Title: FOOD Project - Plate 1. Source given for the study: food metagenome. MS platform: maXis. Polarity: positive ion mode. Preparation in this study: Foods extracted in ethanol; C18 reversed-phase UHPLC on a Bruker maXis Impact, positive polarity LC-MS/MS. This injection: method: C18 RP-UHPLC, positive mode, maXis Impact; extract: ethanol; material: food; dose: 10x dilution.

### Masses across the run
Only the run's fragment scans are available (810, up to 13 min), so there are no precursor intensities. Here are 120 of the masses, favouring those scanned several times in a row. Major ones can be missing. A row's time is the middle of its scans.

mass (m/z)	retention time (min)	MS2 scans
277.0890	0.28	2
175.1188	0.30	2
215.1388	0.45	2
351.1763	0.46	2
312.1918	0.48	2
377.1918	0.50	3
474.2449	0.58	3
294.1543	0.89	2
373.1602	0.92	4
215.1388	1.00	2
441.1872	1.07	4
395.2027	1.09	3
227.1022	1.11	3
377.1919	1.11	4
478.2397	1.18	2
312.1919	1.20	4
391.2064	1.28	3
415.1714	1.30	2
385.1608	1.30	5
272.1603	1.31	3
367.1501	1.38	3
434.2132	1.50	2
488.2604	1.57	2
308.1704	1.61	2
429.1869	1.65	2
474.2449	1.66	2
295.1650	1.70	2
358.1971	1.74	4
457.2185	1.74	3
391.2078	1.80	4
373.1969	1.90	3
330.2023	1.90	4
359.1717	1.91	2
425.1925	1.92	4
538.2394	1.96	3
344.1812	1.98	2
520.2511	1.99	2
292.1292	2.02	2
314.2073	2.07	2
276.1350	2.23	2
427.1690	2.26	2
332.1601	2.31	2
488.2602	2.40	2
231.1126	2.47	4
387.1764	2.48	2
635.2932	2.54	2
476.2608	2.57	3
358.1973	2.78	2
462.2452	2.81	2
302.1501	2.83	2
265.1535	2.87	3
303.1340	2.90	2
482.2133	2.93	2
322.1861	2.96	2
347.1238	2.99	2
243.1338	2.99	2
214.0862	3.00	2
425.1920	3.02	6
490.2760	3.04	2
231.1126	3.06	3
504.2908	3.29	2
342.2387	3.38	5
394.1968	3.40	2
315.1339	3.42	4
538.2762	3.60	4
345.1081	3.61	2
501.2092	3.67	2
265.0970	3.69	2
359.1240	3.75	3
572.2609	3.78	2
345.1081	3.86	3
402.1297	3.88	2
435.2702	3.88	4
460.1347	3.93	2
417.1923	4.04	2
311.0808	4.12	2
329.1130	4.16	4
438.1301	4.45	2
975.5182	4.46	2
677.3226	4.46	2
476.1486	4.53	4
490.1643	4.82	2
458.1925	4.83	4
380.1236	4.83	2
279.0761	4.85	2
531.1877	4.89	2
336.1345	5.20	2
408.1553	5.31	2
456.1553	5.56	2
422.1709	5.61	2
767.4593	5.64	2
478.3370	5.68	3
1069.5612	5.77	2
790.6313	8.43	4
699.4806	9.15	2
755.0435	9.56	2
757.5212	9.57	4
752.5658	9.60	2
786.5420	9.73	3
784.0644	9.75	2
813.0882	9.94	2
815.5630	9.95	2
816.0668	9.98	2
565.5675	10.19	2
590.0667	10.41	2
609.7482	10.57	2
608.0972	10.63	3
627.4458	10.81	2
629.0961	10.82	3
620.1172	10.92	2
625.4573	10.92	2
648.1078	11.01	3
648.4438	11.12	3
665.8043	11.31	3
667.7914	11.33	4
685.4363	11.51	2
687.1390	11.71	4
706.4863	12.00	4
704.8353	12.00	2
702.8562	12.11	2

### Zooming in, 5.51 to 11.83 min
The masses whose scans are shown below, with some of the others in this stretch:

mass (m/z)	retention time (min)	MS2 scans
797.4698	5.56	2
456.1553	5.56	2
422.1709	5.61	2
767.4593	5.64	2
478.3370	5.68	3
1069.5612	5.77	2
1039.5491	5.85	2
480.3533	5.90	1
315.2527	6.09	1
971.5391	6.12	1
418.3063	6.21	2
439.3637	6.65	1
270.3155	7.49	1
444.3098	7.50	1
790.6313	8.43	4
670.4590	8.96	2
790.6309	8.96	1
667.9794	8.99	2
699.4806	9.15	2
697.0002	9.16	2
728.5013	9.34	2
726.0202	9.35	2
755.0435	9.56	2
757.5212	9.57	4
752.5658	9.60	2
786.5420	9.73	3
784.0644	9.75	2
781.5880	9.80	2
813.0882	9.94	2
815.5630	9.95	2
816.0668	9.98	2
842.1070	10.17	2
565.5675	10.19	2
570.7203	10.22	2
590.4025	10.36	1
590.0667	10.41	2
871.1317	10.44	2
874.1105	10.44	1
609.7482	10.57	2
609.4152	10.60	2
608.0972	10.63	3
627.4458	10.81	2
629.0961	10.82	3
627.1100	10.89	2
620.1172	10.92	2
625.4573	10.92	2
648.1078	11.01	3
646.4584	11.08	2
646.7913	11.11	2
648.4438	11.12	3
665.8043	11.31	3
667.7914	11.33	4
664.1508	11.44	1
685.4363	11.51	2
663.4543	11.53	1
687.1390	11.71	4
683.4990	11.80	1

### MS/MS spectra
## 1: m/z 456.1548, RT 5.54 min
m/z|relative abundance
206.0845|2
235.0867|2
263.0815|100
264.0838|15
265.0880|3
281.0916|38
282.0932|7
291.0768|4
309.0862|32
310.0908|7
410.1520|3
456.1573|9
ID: Likely formula C26H21N3O5 ([M+H]+, ion C26H22N3O5+).
Peak assignments:
  263.0815 C16H11N2O2+ (C10H11NO3 lost)
  281.0916 C16H13N2O3+ (C10H9NO2 lost)
  291.0768 C17H11N2O3+ (C9H11NO2 lost)
  309.0862 C17H13N2O4+ (C9H9NO lost)
  456.1573 precursor
Ranked candidates for C26H21N3O5 [M+H]+:
  O=C(NC(Cc1ccccc1)C(=O)O)c1cc2c([nH]c3ccccc32)c(-c2ccc(CO)o2)n1 (in silico), p=0.21
  none of these, p=0.79

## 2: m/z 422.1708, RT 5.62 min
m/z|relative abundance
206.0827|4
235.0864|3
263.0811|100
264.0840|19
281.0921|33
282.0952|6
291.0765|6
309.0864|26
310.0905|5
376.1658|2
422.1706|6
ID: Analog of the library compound (CC(C)CC(NC(=O)c1cc(-c2ccccn2)nc2ccccc12)C(=O)O); mass difference +58.0055, +C2H2O2. Likely C23H23N3O5, observed as [M+H]+. The scaffold is a hypothesis.
Peak assignments:
  235.0864 C15H11N2O+ (C8H13NO4 lost)
  263.0811 C16H11N2O2+ (C7H13NO3 lost)
  281.0921 C16H13N2O3+ (C7H11NO2 lost)
  291.0765 C17H11N2O3+ (C6H13NO2 lost)
  309.0864 C17H13N2O4+ (C6H11NO lost)
  376.1658 C22H22N3O3+ (CH2O2 lost)
  422.1706 precursor

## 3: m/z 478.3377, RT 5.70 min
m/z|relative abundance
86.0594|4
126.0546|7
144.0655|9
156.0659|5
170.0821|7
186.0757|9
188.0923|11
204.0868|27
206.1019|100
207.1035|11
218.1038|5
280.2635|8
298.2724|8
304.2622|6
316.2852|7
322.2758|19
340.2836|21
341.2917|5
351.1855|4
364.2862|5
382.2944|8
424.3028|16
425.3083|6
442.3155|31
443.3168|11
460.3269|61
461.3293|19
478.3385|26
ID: Likely formula C24H47NO8 ([M+H]+, ion C24H48NO8+).
Peak assignments:
  86.0594 C4H8NO+
  126.0546 C6H8NO2+
  144.0655 C6H10NO3+
  156.0659 C7H10NO3+
  170.0821 C8H12NO3+
  186.0757 C8H12NO4+
  188.0923 C8H14NO4+
  204.0868 C8H14NO5+
  206.1019 C8H16NO5+
  280.2635 C18H34NO+ (C6H14O7 lost)
  316.2852 C18H38NO3+ (C6H10O5 lost)
  340.2836 C20H38NO3+ (C4H10O5 lost)
  382.2944 C22H40NO4+
  442.3155 C24H44NO6+ (2 H2O lost)
  460.3269 C24H46NO7+ (H2O lost)
  478.3385 precursor

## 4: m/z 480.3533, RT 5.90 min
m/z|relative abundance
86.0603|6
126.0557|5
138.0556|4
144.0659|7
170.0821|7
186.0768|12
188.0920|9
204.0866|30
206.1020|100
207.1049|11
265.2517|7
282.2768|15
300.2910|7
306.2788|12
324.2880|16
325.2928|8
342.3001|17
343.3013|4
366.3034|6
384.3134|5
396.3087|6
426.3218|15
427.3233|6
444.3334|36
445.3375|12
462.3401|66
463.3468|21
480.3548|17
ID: Likely formula C24H49NO8 ([M+H]+, ion C24H50NO8+).
Peak assignments:
  86.0603 C4H8NO+
  126.0557 C6H8NO2+
  138.0556 C7H8NO2+
  144.0659 C6H10NO3+
  170.0821 C8H12NO3+
  186.0768 C8H12NO4+
  188.0920 C8H14NO4+
  204.0866 C8H14NO5+
  206.1020 C8H16NO5+
  342.3001 C20H40NO3+ (C4H10O5 lost)
  426.3218 C24H44NO5+ (3 H2O lost)
  444.3334 C24H46NO6+ (2 H2O lost)
  480.3548 precursor

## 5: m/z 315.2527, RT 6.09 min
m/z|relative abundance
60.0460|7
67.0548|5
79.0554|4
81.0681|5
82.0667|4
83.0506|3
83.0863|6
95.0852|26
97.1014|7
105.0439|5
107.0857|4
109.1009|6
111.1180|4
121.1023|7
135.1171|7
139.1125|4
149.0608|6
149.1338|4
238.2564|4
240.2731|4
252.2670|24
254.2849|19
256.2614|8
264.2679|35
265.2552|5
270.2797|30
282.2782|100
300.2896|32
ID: The ion is C18H35O4+. This scan alone may not settle the call. Much of the strong signal is not assigned to this ion.

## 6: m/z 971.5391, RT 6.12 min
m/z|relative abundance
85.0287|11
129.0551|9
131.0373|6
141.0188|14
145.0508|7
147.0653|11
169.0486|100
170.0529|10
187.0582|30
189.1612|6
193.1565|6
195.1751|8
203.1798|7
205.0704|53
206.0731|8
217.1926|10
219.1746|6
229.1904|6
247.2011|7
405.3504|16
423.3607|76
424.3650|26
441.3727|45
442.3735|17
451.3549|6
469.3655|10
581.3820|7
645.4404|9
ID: Low-mass fragments fit 147.0653 C6H11O4+, 145.0508 C7H5N4+, 141.0188 C6H5O4+, 129.0551 C6H9O3+, 85.0287 C4H5O2+.

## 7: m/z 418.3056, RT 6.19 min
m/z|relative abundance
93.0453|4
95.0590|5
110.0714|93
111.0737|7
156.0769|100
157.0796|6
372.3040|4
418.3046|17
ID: Likely formula C24H39N3O3 ([M+H]+, ion C24H40N3O3+).
Peak assignments:
  93.0453 C5H5N2+
  110.0714 C5H8N3+
  156.0769 C6H10N3O2+
  418.3046 precursor

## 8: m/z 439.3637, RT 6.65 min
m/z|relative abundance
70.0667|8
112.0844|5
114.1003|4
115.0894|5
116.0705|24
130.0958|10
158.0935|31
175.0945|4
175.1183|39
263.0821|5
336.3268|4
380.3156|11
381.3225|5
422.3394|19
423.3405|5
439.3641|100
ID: Tentatively the lipid FA 18:1 amide of arginine (C24H46N4O3, [M+H]+).
Peak assignments:
  116.0705 C5H10NO2+
  175.1183 C6H15N4O2+
  336.3268 C22H42NO+ (C2H5N3O2 lost)
  380.3156 C23H42NO3+ (CH5N3 lost)
  381.3225 C21H41N4O2+ (C3H6O lost)
  422.3394 C24H44N3O3+ (NH3 lost)
  439.3641 precursor

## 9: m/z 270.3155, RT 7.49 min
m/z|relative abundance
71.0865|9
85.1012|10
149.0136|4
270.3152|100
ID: The ion is C18H40N+.
Peak assignments:
  71.0865 C5H11+ (C13H29N lost)
  85.1012 C6H13+ (C12H27N lost)
  270.3152 precursor

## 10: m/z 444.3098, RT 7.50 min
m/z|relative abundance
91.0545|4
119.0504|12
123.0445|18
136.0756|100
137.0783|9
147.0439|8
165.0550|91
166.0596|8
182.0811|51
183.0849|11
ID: C27H41NO4, seen as [M+H]+: FA 18:2 amide of tyrosine.
Peak assignments:
  91.0545 C7H7+
  123.0445 C7H7O2+
  136.0756 C8H10NO+
  147.0439 C9H7O2+
  165.0550 C9H9O3+
  182.0811 C9H12NO3+

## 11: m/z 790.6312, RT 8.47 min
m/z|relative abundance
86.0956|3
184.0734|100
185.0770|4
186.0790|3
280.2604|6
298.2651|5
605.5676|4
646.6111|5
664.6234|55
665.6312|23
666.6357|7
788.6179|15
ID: Level 3: PC 36:0 | C44H88NO8P | [M+H]+.
Peak assignments:
  184.0734 C5H15NO4P+
  605.5676 C43H73O+
  664.6234 C42H82NO4+ (C2H7O4P lost)

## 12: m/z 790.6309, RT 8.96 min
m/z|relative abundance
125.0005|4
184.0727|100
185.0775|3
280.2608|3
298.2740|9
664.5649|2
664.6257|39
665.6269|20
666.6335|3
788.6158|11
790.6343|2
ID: phosphatidylcholine; PC 36:0; C44H88NO8P; [M+H]+.
Peak assignments:
  125.0005 C2H6O4P+
  184.0727 C5H15NO4P+
  298.2740 C18H36NO2+
  664.6257 C42H82NO4+ (C2H7O4P lost)
  790.6343 precursor

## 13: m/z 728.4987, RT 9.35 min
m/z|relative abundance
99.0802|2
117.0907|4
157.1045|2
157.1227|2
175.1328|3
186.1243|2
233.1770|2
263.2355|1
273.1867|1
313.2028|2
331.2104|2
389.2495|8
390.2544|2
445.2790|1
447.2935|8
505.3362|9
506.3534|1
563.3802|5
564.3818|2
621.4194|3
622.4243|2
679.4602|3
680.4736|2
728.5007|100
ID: Low-mass fragments fit 157.1227 C9H17O2+, 117.0907 C6H13O2+, 99.0802 C6H11O+.

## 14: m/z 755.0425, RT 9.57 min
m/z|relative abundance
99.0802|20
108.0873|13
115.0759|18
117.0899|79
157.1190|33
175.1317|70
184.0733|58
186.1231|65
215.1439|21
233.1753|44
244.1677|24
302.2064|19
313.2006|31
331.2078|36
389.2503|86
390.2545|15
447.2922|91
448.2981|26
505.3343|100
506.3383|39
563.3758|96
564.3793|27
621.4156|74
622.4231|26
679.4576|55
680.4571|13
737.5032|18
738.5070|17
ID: Low-mass fragments fit 115.0759 C6H11O2+, 99.0802 C6H11O+.

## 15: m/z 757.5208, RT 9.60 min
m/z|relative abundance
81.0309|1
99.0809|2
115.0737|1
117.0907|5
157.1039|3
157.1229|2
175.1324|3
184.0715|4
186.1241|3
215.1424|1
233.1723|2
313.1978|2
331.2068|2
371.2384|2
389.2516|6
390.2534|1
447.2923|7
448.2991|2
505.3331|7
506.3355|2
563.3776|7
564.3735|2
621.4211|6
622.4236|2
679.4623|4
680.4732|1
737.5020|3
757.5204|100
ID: Low-mass fragments fit 157.1229 C9H17O2+, 117.0907 C6H13O2+, 99.0809 C6H11O+.

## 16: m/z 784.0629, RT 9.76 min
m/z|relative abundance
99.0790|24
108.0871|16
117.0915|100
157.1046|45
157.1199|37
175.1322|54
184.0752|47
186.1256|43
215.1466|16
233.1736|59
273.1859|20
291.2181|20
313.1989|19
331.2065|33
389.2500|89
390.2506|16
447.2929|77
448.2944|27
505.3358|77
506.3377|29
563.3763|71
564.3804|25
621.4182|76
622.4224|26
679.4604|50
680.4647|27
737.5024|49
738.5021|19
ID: Low-mass fragments fit 117.0915 C6H13O2+.

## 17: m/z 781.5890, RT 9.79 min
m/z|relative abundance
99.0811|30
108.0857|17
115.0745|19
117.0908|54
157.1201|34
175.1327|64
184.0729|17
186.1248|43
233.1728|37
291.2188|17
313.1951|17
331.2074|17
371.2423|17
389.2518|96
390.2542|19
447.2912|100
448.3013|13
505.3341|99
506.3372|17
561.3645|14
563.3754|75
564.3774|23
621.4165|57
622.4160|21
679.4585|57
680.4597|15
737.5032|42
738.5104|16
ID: Low-mass fragments fit 117.0908 C6H13O2+.

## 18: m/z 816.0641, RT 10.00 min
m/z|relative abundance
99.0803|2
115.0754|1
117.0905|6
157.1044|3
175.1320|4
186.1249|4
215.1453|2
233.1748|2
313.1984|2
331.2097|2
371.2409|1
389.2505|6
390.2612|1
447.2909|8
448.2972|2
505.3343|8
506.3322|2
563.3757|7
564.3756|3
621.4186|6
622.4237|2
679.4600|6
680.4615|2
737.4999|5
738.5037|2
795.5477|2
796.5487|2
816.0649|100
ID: Low-mass fragments fit 115.0754 C6H11O2+, 99.0803 C6H11O+.

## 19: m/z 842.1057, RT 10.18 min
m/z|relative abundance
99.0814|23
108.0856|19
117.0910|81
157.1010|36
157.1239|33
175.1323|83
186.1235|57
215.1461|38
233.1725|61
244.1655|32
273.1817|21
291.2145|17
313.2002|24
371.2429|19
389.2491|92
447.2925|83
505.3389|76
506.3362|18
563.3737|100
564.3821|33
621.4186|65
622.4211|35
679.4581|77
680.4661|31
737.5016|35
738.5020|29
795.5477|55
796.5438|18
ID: Low-mass fragments fit 157.1010 C12H13+, 117.0910 C6H13O2+.

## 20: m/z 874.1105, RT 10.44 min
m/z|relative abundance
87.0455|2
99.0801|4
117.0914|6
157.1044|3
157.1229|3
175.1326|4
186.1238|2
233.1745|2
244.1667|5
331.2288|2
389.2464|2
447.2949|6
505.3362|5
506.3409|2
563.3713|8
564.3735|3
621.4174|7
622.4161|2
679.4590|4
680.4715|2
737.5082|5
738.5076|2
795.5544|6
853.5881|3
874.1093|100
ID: Low-mass fragments fit 157.1229 C9H17O2+, 117.0914 C6H13O2+, 99.0801 C6H11O+.

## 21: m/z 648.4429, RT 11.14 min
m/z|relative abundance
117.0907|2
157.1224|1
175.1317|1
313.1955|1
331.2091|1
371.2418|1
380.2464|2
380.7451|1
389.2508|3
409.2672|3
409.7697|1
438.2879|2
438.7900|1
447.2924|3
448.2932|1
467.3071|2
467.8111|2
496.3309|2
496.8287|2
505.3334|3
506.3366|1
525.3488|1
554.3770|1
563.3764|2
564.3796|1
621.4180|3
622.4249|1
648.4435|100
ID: Low-mass fragments fit 157.1224 C9H17O2+, 117.0907 C6H13O2+.

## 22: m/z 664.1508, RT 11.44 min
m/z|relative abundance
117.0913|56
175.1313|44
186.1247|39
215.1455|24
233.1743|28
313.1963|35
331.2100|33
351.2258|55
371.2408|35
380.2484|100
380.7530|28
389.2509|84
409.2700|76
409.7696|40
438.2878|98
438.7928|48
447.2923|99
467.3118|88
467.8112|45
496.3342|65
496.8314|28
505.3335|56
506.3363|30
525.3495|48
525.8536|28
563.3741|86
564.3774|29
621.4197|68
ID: Low-mass fragments fit 117.0913 C6H13O2+.

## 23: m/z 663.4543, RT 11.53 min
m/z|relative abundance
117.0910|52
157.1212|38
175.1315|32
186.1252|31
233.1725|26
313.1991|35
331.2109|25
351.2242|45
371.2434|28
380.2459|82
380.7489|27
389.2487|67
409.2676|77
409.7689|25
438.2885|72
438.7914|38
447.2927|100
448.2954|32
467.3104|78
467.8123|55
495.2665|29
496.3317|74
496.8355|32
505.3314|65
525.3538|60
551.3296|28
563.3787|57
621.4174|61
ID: The ion is C42H64O4P+. This scan alone may not settle the call.

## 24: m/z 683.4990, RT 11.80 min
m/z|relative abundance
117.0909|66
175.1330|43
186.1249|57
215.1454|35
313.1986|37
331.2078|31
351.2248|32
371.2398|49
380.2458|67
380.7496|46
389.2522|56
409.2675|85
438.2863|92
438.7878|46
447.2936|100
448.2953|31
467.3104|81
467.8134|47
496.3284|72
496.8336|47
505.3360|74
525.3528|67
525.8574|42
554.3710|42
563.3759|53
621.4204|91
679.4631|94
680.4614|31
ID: Low-mass fragments fit 117.0909 C6H13O2+.

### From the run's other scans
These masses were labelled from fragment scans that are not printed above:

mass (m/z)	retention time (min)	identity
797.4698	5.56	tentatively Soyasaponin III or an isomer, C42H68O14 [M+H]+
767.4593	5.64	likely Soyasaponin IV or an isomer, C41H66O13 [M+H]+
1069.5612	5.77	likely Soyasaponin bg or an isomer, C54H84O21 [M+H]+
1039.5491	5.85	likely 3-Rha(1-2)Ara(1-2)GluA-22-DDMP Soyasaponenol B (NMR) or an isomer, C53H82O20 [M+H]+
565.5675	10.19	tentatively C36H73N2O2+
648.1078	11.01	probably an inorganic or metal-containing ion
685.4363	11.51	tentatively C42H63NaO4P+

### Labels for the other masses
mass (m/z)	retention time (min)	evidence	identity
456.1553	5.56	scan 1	probably C26H21N3O5 [M+H]+
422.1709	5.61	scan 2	probably C23H23N3O5 [M+H]+
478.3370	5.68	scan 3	probably C24H47NO8 [M+H]+
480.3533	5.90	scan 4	probably C24H49NO8 [M+H]+
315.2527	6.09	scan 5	probably C18H35O4+ (the spectrum may be mixed)
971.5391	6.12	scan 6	unknown
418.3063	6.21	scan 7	probably C24H39N3O3 [M+H]+
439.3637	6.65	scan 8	tentatively FA 18:1 amide of arginine, C24H46N4O3 [M+H]+
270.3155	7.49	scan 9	C18H40N+
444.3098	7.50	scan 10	putatively FA 18:2 amide of tyrosine, C27H41NO4 [M+H]+
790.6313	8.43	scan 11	PC 36:0, C44H88NO8P [M+H]+
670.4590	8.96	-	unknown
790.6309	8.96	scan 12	PC 36:0, C44H88NO8P [M+H]+
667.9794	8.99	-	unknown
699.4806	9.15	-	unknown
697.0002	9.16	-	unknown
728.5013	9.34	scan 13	unknown
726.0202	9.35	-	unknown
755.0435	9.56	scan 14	unknown
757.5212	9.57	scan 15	unknown
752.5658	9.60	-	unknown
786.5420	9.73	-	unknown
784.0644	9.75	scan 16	unknown
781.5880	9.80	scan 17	unknown
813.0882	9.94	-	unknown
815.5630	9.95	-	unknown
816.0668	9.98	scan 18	unknown
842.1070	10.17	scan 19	unknown
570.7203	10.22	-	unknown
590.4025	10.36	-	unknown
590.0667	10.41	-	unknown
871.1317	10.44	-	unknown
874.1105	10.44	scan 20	unknown
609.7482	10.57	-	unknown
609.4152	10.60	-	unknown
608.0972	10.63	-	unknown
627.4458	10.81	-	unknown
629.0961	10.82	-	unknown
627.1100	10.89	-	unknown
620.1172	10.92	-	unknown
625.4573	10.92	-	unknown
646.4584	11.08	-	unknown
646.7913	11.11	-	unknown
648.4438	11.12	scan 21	unknown
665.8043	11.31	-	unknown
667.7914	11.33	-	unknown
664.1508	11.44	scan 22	unknown
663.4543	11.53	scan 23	probably C42H64O4P+
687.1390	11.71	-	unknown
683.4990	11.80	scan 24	unknown